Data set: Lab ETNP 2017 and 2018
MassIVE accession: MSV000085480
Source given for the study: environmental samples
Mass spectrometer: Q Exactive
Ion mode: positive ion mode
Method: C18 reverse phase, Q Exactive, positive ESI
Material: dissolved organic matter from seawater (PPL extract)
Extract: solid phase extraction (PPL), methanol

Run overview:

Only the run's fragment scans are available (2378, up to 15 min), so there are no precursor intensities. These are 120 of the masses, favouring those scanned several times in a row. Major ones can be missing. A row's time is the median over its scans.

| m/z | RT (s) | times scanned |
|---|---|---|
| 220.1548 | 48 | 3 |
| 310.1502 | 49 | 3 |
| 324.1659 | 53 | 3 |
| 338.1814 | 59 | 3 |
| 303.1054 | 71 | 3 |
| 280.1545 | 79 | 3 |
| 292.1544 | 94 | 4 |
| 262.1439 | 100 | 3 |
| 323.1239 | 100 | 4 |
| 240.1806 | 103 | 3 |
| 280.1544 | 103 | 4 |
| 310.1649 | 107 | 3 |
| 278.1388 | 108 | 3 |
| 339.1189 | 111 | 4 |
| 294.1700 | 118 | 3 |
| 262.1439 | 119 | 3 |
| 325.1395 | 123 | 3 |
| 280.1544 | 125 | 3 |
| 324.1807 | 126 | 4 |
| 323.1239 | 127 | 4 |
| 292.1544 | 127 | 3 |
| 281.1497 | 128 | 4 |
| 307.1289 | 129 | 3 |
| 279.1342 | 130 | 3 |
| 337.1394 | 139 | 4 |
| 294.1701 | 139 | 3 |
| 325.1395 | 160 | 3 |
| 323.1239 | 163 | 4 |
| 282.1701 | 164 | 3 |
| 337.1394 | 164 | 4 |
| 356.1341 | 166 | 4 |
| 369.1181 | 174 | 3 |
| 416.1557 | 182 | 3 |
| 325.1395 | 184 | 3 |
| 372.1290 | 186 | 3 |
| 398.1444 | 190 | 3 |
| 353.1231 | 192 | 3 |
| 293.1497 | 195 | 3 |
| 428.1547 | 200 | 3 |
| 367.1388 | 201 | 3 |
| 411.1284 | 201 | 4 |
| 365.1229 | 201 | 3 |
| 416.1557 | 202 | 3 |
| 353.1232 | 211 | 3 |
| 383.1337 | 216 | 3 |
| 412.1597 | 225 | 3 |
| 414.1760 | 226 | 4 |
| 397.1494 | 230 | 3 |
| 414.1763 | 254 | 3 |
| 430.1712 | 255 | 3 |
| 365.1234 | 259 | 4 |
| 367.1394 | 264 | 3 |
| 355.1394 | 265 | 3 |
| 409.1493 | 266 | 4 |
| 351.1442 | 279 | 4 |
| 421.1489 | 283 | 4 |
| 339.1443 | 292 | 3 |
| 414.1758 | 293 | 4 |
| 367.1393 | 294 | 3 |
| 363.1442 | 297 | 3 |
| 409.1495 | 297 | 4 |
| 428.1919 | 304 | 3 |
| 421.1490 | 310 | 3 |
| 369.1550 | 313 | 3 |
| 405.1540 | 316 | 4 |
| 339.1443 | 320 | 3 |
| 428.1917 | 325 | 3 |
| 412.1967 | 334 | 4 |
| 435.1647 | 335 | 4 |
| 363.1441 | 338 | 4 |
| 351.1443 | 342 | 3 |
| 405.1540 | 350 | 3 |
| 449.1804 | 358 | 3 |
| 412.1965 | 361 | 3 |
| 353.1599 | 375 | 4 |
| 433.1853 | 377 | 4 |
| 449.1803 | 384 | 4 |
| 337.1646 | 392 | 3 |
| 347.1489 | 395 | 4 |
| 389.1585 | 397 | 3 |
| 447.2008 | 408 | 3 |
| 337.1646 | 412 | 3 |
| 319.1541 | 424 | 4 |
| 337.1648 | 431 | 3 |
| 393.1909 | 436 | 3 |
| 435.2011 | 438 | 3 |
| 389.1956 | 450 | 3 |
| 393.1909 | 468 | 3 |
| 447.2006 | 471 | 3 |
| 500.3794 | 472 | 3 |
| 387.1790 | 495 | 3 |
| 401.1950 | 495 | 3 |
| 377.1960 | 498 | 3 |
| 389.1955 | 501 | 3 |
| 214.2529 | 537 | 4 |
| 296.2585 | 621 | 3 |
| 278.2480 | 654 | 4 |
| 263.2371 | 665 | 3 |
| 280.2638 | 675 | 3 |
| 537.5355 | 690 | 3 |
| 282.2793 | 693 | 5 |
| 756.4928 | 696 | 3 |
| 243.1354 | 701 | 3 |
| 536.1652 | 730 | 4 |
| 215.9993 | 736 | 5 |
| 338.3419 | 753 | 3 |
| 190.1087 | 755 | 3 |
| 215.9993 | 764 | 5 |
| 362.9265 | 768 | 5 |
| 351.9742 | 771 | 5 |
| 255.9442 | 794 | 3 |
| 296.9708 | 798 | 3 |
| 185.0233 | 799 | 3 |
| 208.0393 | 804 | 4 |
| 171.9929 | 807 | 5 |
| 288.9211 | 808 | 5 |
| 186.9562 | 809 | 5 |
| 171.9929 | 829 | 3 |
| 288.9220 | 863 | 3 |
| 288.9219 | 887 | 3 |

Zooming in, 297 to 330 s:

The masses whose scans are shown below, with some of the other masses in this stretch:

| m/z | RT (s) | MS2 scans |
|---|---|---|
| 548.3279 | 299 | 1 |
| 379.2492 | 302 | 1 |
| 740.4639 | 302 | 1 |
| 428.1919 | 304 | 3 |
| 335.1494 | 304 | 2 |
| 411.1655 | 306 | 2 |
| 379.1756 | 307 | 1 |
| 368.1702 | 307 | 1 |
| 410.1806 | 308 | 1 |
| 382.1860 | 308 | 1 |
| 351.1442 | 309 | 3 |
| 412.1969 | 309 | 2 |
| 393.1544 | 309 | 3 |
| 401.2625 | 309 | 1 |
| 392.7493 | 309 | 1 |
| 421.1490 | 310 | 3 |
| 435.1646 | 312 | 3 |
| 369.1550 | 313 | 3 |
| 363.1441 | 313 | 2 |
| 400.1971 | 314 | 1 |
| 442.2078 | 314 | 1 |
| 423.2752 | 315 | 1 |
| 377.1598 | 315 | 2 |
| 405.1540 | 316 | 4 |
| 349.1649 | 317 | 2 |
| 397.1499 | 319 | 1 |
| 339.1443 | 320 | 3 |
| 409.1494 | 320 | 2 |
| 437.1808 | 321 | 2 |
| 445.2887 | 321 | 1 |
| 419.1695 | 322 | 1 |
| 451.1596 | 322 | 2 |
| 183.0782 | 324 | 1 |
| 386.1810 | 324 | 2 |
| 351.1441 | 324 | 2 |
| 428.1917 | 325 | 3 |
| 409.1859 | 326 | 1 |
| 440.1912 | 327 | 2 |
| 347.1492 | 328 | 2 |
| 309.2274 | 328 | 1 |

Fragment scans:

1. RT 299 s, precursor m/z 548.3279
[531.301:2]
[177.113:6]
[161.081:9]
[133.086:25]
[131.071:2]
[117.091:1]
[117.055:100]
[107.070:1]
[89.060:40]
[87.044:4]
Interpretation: Likely COC(=O)COCCOCCOCCOCCOCCOCCOCCOCCOCCOCCO (C23H46O13, [M+NH4]+). Likely class: Carboxylic acids and derivatives.
Ranked candidates for C23H46O13 [M+NH4]+: COC(=O)COCCOCCOCCOCCOCCOCCOCCOCCOCCOCCO 0.73; O=C(O)CCOCCOCCOCCOCCOCCOCCOCCOCCOCCOCCO 0.04; none of these 0.23
Assigned peaks: 87.044 C4H7O2+; 89.060 C4H9O2+ (piece *CCOCCO); 117.055 C5H9O3+; 133.086 C6H13O3+ (piece *CCOCCOCCO); 161.081 C7H13O4+; 177.113 C8H17O4+ (piece *CCOCCOCCOCCO)

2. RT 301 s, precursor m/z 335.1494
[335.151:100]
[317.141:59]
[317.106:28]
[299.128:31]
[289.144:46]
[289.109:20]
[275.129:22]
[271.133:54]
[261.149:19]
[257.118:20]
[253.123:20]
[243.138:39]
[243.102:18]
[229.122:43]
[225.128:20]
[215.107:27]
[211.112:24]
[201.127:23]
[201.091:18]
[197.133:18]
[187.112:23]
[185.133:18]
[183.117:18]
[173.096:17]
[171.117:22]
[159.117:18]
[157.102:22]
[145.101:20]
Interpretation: Losses from the precursor: 2 H2O to 299.128, CH2O2 to 289.144, C2H4O2 to 275.129, CH2O2 + H2O to 271.133. Small ions: 171.117 C13H15+, 159.117 C12H15+, 157.102 C12H13+, 145.101 C11H13+.

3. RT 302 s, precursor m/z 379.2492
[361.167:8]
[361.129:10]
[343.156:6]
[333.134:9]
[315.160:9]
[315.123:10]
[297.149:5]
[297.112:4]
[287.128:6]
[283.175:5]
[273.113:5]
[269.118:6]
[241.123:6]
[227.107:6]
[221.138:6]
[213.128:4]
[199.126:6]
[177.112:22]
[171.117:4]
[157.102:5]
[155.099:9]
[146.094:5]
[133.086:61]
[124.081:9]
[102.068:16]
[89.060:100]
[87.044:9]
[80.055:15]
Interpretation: Best ion formula, uncertain: C22H35O5+.
Assigned peaks: 87.044 C4H7O2+; 157.102 C12H13+; 171.117 C13H15+

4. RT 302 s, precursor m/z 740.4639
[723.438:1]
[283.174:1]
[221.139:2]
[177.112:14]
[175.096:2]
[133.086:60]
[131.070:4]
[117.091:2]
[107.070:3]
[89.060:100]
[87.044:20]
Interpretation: Likely HO-PEG16-OH, OCCOCCOCCOCCOCCOCCOCCOCCOCCOCCOCCOCCOCCOCCOCCOCCO (C32H66O17, [M+NH4]+). Likely class: Organooxygen compounds.
Ranked candidates for C32H66O17 [M+NH4]+: HO-PEG16-OH, OCCOCCOCCOCCOCCOCCOCCOCCOCCOCCOCCOCCOCCOCCOCCOCCO 0.84; none of these 0.16
Assigned peaks: 87.044 C4H7O2+; 89.060 C4H9O2+ (piece *CCOCCO); 131.070 C6H11O3+; 133.086 C6H13O3+ (piece *CCOCCOCCO); 177.112 C8H17O4+ (piece *CCOCCOCCOCCO)

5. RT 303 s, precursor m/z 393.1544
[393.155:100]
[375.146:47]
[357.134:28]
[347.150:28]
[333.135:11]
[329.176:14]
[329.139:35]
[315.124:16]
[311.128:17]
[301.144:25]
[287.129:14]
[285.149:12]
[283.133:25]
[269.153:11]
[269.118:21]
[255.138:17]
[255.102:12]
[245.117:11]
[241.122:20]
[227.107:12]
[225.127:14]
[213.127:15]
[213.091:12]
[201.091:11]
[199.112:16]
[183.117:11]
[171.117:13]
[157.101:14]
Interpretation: Composition C20H25O8+; not identified further.
Assigned peaks: 157.101 C12H13+; 171.117 C13H15+; 183.117 C14H15+; 199.112 C14H15O+; 201.091 C13H13O2+; 213.091 C14H13O2+; 213.127 C15H17O+; 225.127 C16H17O+; 227.107 C15H15O2+; 241.122 C16H17O2+; 245.117 C15H17O3+; 255.102 C16H15O3+; 255.138 C17H19O2+; 269.118 C17H17O3+; 269.153 C18H21O2+; 283.133 C18H19O3+; 285.149 C18H21O3+; 287.129 C17H19O4+; 301.144 C18H21O4+ (C2H4O4 lost); 311.128 C19H19O4+; 329.139 C19H21O5+ (CH2O2 + H2O lost); 347.150 C19H23O6+ (CH2O2 lost); 357.134 C20H21O6+ (2 H2O lost); 393.155 C20H25O8+ precursor

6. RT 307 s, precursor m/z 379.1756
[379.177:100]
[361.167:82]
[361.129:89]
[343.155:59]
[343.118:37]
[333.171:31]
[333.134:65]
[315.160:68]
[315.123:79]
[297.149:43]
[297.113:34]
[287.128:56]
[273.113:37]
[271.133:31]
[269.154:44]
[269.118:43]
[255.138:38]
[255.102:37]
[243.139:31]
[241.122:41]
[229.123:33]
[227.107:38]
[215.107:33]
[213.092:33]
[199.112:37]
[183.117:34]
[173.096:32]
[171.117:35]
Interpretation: Likely formula C20H26O7 ([M+H]+, ion C20H27O7+).
Assigned peaks: 171.117 C13H15+; 173.096 C12H13O+; 183.117 C14H15+; 199.112 C14H15O+; 213.092 C14H13O2+; 215.107 C14H15O2+; 227.107 C15H15O2+; 229.123 C15H17O2+; 241.122 C16H17O2+; 243.139 C16H19O2+; 255.138 C17H19O2+; 269.118 C17H17O3+; 269.154 C18H21O2+; 271.133 C17H19O3+; 273.113 C16H17O4+; 287.128 C17H19O4+ (C3H8O3 lost); 297.113 C18H17O4+; 297.149 C19H21O3+; 315.123 C18H19O5+; 315.160 C19H23O4+ (CH2O2 + H2O lost); 333.134 C18H21O6+ (C2H6O lost); 343.155 C20H23O5+ (2 H2O lost); 379.177 C20H27O7+ precursor

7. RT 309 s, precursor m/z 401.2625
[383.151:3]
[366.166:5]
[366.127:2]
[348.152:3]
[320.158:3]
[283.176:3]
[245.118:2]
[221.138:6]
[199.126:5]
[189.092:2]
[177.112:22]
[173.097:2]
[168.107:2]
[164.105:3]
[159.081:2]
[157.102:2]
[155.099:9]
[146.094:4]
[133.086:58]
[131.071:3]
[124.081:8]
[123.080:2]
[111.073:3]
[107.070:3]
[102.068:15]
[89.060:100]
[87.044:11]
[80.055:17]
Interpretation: Small ions: 133.086 C6H13O3+, 89.060 C4H9O2+, 87.044 C4H7O2+. Possible markers: 133.086 (polyethylene glycol unit), 89.060 (polyethylene glycol unit).

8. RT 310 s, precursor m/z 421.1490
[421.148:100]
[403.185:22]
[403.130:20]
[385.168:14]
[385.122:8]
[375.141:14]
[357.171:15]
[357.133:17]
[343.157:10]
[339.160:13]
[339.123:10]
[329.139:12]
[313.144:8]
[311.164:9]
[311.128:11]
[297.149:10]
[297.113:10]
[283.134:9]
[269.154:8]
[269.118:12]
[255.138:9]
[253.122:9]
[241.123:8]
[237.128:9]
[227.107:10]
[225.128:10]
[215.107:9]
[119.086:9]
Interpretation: Composition C21H25O9+; not identified further.
Assigned peaks: 119.086 C9H11+; 215.107 C14H15O2+; 225.128 C16H17O+; 227.107 C15H15O2+; 237.128 C17H17O+; 241.123 C16H17O2+; 253.122 C17H17O2+; 255.138 C17H19O2+; 269.118 C17H17O3+; 269.154 C18H21O2+; 283.134 C18H19O3+; 297.113 C18H17O4+; 297.149 C19H21O3+; 311.128 C19H19O4+; 313.144 C19H21O4+; 329.139 C19H21O5+ (C2H4O4 lost); 339.123 C20H19O5+; 357.133 C20H21O6+ (CH2O2 + H2O lost); 421.148 C21H25O9+ precursor

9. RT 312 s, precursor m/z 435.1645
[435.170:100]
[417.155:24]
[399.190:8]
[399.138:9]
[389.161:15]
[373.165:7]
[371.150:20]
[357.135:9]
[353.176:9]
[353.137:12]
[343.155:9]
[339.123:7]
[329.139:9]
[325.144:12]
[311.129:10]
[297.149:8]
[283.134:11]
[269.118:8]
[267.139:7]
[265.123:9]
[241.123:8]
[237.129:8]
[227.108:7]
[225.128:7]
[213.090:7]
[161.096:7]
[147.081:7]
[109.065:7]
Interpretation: Losses from the precursor: H2O to 417.155. Small ions: 109.065 C7H9O+.

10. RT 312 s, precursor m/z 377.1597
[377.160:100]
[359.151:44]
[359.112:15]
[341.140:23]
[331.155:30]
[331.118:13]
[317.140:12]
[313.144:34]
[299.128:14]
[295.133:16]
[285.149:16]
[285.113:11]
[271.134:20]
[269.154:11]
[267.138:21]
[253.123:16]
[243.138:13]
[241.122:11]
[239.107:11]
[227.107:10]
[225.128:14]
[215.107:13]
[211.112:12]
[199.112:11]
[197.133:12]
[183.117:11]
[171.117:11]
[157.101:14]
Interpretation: Likely formula C20H24O7 ([M+H]+, ion C20H25O7+).
Ranked candidates for C20H24O7 [M+H]+: Ailanthone, C=C1C(O)C2(O)OCC34C(CC5C(C)=CC(=O)C(O)C5(C)C23)OC(=O)CC14 0.07; CC1C(=O)OC2CC34C5CC(C(C)(C)C)C36CC(=O)OC6OC4(C(=O)O5)C21 0.05; Shinjudilactone, CC1=CC(=O)C(O)C2(C)C1CC1OC(=O)CC3C(C)C4(O)C(=O)OCC13C42 0.05; none of these 0.83
Assigned peaks: 157.101 C12H13+; 171.117 C13H15+; 183.117 C14H15+; 197.133 C15H17+; 199.112 C14H15O+; 211.112 C15H15O+; 215.107 C14H15O2+; 225.128 C16H17O+; 227.107 C15H15O2+; 239.107 C16H15O2+; 241.122 C16H17O2+; 243.138 C16H19O2+; 253.123 C17H17O2+; 267.138 C18H19O2+; 269.154 C18H21O2+; 271.134 C17H19O3+; 285.113 C17H17O4+ (C3H8O3 lost); 285.149 C18H21O3+ (C2H4O4 lost); 295.133 C19H19O3+; 299.128 C18H19O4+ (C2H6O3 lost); 313.144 C19H21O4+ (CH2O2 + H2O lost); 331.118 C18H19O6+ (C2H6O lost); 331.155 C19H23O5+ (CH2O2 lost); 341.140 C20H21O5+ (2 H2O lost); 377.160 C20H25O7+ precursor

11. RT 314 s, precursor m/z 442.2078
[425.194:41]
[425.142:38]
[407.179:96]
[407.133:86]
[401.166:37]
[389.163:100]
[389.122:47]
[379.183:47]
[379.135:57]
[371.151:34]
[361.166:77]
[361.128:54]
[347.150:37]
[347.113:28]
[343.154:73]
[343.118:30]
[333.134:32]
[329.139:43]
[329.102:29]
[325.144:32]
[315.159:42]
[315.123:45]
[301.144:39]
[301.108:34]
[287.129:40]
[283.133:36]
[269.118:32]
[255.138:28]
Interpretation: Likely metal adduct ion.

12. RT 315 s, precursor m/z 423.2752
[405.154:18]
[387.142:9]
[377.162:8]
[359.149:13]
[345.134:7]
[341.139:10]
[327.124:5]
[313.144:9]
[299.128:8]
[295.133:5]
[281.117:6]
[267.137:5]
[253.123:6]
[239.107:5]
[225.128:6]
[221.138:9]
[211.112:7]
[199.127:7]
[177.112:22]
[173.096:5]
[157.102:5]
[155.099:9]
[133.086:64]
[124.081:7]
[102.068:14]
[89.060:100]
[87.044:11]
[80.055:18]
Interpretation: Small ions: 157.102 C12H13+, 133.086 C6H13O3+, 89.060 C4H9O2+, 87.044 C4H7O2+. Possible markers: 133.086 (polyethylene glycol unit), 89.060 (polyethylene glycol unit).

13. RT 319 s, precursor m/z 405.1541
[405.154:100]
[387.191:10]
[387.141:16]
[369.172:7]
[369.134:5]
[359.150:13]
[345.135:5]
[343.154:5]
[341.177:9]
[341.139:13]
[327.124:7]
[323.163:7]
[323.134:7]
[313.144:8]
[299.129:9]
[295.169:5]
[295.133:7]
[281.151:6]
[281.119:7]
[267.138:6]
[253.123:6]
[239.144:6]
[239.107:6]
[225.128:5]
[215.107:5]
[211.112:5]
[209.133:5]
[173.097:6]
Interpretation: Likely calcium adduct ion: CaC15H29N2O8+.

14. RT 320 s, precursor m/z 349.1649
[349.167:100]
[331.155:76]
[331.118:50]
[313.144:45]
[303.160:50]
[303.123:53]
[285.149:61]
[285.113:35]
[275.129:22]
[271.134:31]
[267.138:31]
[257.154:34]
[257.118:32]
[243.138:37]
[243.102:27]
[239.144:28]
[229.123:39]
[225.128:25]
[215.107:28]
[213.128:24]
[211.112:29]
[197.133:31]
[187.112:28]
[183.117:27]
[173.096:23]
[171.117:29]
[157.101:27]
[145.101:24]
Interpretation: Losses from the precursor: H2O to 331.155, CH2O2 to 303.160, C2H6O to 303.123, CH2O2 + H2O to 285.149. Small ions: 171.117 C13H15+, 157.101 C12H13+, 145.101 C11H13+.

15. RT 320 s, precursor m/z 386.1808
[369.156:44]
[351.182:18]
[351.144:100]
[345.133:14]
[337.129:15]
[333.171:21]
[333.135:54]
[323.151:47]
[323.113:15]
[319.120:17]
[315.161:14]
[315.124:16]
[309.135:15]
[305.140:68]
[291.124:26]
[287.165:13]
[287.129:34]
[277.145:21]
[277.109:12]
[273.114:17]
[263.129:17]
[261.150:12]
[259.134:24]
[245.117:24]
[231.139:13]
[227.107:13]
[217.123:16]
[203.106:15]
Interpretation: Likely formula C18H24O8 ([M+NH4]+, ion C18H28NO8+).

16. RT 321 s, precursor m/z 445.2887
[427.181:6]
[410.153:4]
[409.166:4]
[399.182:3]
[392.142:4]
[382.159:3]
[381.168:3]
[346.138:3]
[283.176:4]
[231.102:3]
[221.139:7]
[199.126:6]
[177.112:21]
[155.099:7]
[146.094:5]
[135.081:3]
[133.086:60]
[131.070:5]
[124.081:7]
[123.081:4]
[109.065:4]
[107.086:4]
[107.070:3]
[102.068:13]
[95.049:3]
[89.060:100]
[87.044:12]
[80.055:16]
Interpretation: Small ions: 133.086 C6H13O3+, 89.060 C4H9O2+, 87.044 C4H7O2+. Possible markers: 133.086 (polyethylene glycol unit), 89.060 (polyethylene glycol unit).

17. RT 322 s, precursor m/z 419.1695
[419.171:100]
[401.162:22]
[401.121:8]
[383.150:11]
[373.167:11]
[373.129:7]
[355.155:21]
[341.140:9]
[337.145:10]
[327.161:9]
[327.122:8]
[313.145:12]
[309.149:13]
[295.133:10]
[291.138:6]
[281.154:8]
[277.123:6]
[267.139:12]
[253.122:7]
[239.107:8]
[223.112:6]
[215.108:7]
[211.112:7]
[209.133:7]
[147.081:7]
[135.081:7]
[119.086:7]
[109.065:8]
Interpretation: Composition C22H27O8+; not identified further.
Assigned peaks: 109.065 C7H9O+; 119.086 C9H11+; 135.081 C9H11O+; 147.081 C10H11O+; 209.133 C16H17+; 211.112 C15H15O+; 215.108 C14H15O2+; 223.112 C16H15O+; 239.107 C16H15O2+; 253.122 C17H17O2+; 267.139 C18H19O2+; 277.123 C19H17O2+; 281.154 C19H21O2+; 291.138 C20H19O2+; 295.133 C19H19O3+; 309.149 C20H21O3+; 327.122 C19H19O5+ (C3H8O3 lost); 373.129 C20H21O7+ (C2H6O lost); 383.150 C22H23O6+ (2 H2O lost); 419.171 C22H27O8+ precursor

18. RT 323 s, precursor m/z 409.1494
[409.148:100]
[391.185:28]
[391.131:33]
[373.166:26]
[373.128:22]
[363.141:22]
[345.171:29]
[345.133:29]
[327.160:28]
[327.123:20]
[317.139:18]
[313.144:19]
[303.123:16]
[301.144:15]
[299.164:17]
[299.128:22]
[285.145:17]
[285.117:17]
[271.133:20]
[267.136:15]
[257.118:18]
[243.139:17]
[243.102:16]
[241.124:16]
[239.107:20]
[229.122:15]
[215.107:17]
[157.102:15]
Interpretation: Composition C20H25O9+; not identified further.
Assigned peaks: 157.102 C12H13+; 215.107 C14H15O2+; 229.122 C15H17O2+; 239.107 C16H15O2+; 243.102 C15H15O3+; 243.139 C16H19O2+; 257.118 C16H17O3+; 271.133 C17H19O3+; 299.128 C18H19O4+; 301.144 C18H21O4+; 303.123 C17H19O5+; 313.144 C19H21O4+ (CH4O5 lost); 317.139 C18H21O5+ (C2H4O4 lost); 327.123 C19H19O5+; 345.133 C19H21O6+ (CH2O2 + H2O lost); 373.128 C20H21O7+ (2 H2O lost); 409.148 C20H25O9+ precursor

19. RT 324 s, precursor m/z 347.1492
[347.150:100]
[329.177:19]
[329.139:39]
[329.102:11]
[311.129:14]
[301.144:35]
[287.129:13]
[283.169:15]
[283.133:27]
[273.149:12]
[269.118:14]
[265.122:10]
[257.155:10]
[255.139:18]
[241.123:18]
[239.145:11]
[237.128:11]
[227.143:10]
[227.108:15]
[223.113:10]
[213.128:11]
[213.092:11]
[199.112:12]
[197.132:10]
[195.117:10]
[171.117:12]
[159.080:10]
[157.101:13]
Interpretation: Likely formula C19H22O6 ([M+H]+, ion C19H23O6+).
Ranked candidates for C19H22O6 [M+H]+: Gibberellic acid, C=C1CC23CC1(O)CCC2C12C=CC(O)C(C)(C(=O)O1)C2C3C(=O)O 0.08; Ponalactone A, CC(C)C1OC(=O)C=C2C1=CC1OC(=O)C3(C)C(O)C4OC4C2(C)C13 0.06; none of these 0.86
Assigned peaks: 157.101 C12H13+; 159.080 C11H11O+; 171.117 C13H15+; 195.117 C15H15+; 197.132 C15H17+; 199.112 C14H15O+; 213.092 C14H13O2+; 213.128 C15H17O+; 223.113 C16H15O+; 227.143 C16H19O+; 237.128 C17H17O+; 241.123 C16H17O2+; 257.155 C17H21O2+ (C2H2O4 lost); 265.122 C18H17O2+; 269.118 C17H17O3+ (C2H6O3 lost); 273.149 C17H21O3+ (C2H2O3 lost); 283.133 C18H19O3+ (CH2O2 + H2O lost); 301.144 C18H21O4+ (CH2O2 lost); 311.129 C19H19O4+ (2 H2O lost); 329.139 C19H21O5+ (H2O lost); 347.150 C19H23O6+ precursor

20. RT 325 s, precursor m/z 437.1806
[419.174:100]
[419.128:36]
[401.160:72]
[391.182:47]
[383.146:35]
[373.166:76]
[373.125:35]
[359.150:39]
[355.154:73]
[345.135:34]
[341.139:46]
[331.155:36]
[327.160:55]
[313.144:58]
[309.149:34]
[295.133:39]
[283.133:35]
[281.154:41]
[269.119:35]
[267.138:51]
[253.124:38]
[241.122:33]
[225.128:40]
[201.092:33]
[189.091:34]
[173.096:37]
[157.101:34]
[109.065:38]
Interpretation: Likely formula C22H28O9 ([M+H]+, ion C22H29O9+).
Assigned peaks: 109.065 C7H9O+; 157.101 C12H13+; 173.096 C12H13O+; 189.091 C12H13O2+; 201.092 C13H13O2+; 225.128 C16H17O+; 241.122 C16H17O2+; 267.138 C18H19O2+; 281.154 C19H21O2+; 283.133 C18H19O3+; 295.133 C19H19O3+; 309.149 C20H21O3+; 313.144 C19H21O4+; 327.160 C20H23O4+; 331.155 C19H23O5+; 341.139 C20H21O5+; 355.154 C21H23O5+; 373.166 C21H25O6+ (CH2O2 + H2O lost); 401.160 C22H25O7+ (2 H2O lost)

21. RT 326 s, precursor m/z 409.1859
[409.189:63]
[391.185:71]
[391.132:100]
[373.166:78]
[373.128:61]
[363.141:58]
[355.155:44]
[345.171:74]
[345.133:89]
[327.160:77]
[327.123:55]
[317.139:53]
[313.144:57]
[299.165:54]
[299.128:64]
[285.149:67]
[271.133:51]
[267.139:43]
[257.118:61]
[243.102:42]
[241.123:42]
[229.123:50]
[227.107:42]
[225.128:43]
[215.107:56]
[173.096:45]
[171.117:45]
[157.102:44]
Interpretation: Likely formula C21H28O8 ([M+H]+, ion C21H29O8+).
Assigned peaks: 157.102 C12H13+; 171.117 C13H15+; 173.096 C12H13O+; 215.107 C14H15O2+; 225.128 C16H17O+; 227.107 C15H15O2+; 229.123 C15H17O2+; 241.123 C16H17O2+; 243.102 C15H15O3+; 257.118 C16H17O3+; 267.139 C18H19O2+; 271.133 C17H19O3+; 285.149 C18H21O3+; 299.128 C18H19O4+; 299.165 C19H23O3+; 313.144 C19H21O4+; 317.139 C18H21O5+ (C3H8O3 lost); 327.123 C19H19O5+; 327.160 C20H23O4+; 345.133 C19H21O6+; 345.171 C20H25O5+ (CH2O2 + H2O lost); 355.155 C21H23O5+ (3 H2O lost); 373.166 C21H25O6+ (2 H2O lost); 409.189 C21H29O8+ precursor

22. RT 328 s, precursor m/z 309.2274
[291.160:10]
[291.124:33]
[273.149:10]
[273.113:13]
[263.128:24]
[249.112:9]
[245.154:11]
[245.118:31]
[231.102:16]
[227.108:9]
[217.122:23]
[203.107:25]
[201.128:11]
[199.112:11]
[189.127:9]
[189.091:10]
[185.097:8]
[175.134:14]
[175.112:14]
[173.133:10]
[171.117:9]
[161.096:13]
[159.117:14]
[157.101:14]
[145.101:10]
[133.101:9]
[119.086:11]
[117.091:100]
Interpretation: Likely formula C15H32O6 ([M+H]+, ion C15H33O6+). Much of the strong signal is not assigned to this ion.

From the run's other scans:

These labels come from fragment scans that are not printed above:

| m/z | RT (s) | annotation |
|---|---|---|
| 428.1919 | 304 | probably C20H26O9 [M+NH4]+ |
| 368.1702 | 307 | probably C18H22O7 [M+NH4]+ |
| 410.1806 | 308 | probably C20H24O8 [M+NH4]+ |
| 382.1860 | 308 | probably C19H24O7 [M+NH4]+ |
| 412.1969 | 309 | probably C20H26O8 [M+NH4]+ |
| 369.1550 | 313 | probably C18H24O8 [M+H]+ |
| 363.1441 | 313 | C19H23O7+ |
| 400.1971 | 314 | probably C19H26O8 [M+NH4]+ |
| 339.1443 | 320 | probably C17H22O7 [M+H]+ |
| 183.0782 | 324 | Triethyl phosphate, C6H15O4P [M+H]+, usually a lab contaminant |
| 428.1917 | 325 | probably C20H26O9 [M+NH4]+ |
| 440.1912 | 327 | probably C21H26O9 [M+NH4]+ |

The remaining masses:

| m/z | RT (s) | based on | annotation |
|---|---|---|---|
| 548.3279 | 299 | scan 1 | likely COC(=O)COCCOCCOCCOCCOCCOCCOCCOCCOCCOCCO, C23H46O13 [M+NH4]+, usually a lab contaminant |
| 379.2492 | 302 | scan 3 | tentatively C22H35O5+ |
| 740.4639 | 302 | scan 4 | likely HO-PEG16-OH, C32H66O17 [M+NH4]+, usually a lab contaminant |
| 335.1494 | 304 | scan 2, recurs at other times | not assigned (perhaps background, or a peak's tail) |
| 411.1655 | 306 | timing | probably [M+H]+ of the molecule that gives 428.1919 (C20H26O9) |
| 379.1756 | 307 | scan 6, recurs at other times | probably C20H26O7 [M+H]+ (perhaps background, or a peak's tail) |
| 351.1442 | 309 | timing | probably [M+H]+ of the molecule that gives 368.1702 (C18H22O7) |
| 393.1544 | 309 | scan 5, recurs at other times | C20H25O8+ (perhaps background, or a peak's tail) |
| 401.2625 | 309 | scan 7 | not assigned |
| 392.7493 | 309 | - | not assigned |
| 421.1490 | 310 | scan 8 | C21H25O9+ |
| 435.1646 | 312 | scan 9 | not assigned |
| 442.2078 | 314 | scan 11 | probably a metal adduct ion |
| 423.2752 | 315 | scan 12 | not assigned |
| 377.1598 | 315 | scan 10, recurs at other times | probably C20H24O7 [M+H]+ (perhaps background, or a peak's tail) |
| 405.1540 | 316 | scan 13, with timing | probably [M+Na]+ of the molecule that gives 400.1971 (C19H26O8) |
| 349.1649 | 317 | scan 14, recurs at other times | not assigned (perhaps background, or a peak's tail) |
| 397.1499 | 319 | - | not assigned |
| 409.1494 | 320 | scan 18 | C20H25O9+ |
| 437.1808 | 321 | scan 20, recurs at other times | probably C22H28O9 [M+H]+ (perhaps background, or a peak's tail) |
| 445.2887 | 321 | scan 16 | not assigned |
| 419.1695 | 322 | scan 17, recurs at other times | C22H27O8+ (perhaps background, or a peak's tail) |
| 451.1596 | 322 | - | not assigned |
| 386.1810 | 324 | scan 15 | probably C18H24O8 [M+NH4]+ |
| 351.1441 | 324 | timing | probably [M+H-H2O]+ of the molecule that gives 386.1810 (C18H24O8) |
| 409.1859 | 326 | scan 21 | probably C21H28O8 [M+H]+ |
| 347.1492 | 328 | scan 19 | probably C19H22O6 [M+H]+ |
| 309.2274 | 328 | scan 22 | probably C15H32O6 [M+H]+ (the spectrum may be mixed) |

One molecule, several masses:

- At 304 s, 2 masses probably come from one molecule, C20H26O9: 428.1919 [M+NH4]+ and 411.1655 [M+H]+.
- At 307 s, 2 masses probably come from one molecule, C18H22O7: 368.1702 [M+NH4]+ and 351.1442 [M+H]+.
- At 314 s, 2 masses probably come from one molecule, C19H26O8: 400.1971 [M+NH4]+ and 405.1540 [M+Na]+.
- At 324 s, 2 masses probably come from one molecule, C18H24O8: 386.1810 [M+NH4]+ and 351.1441 [M+H-H2O]+.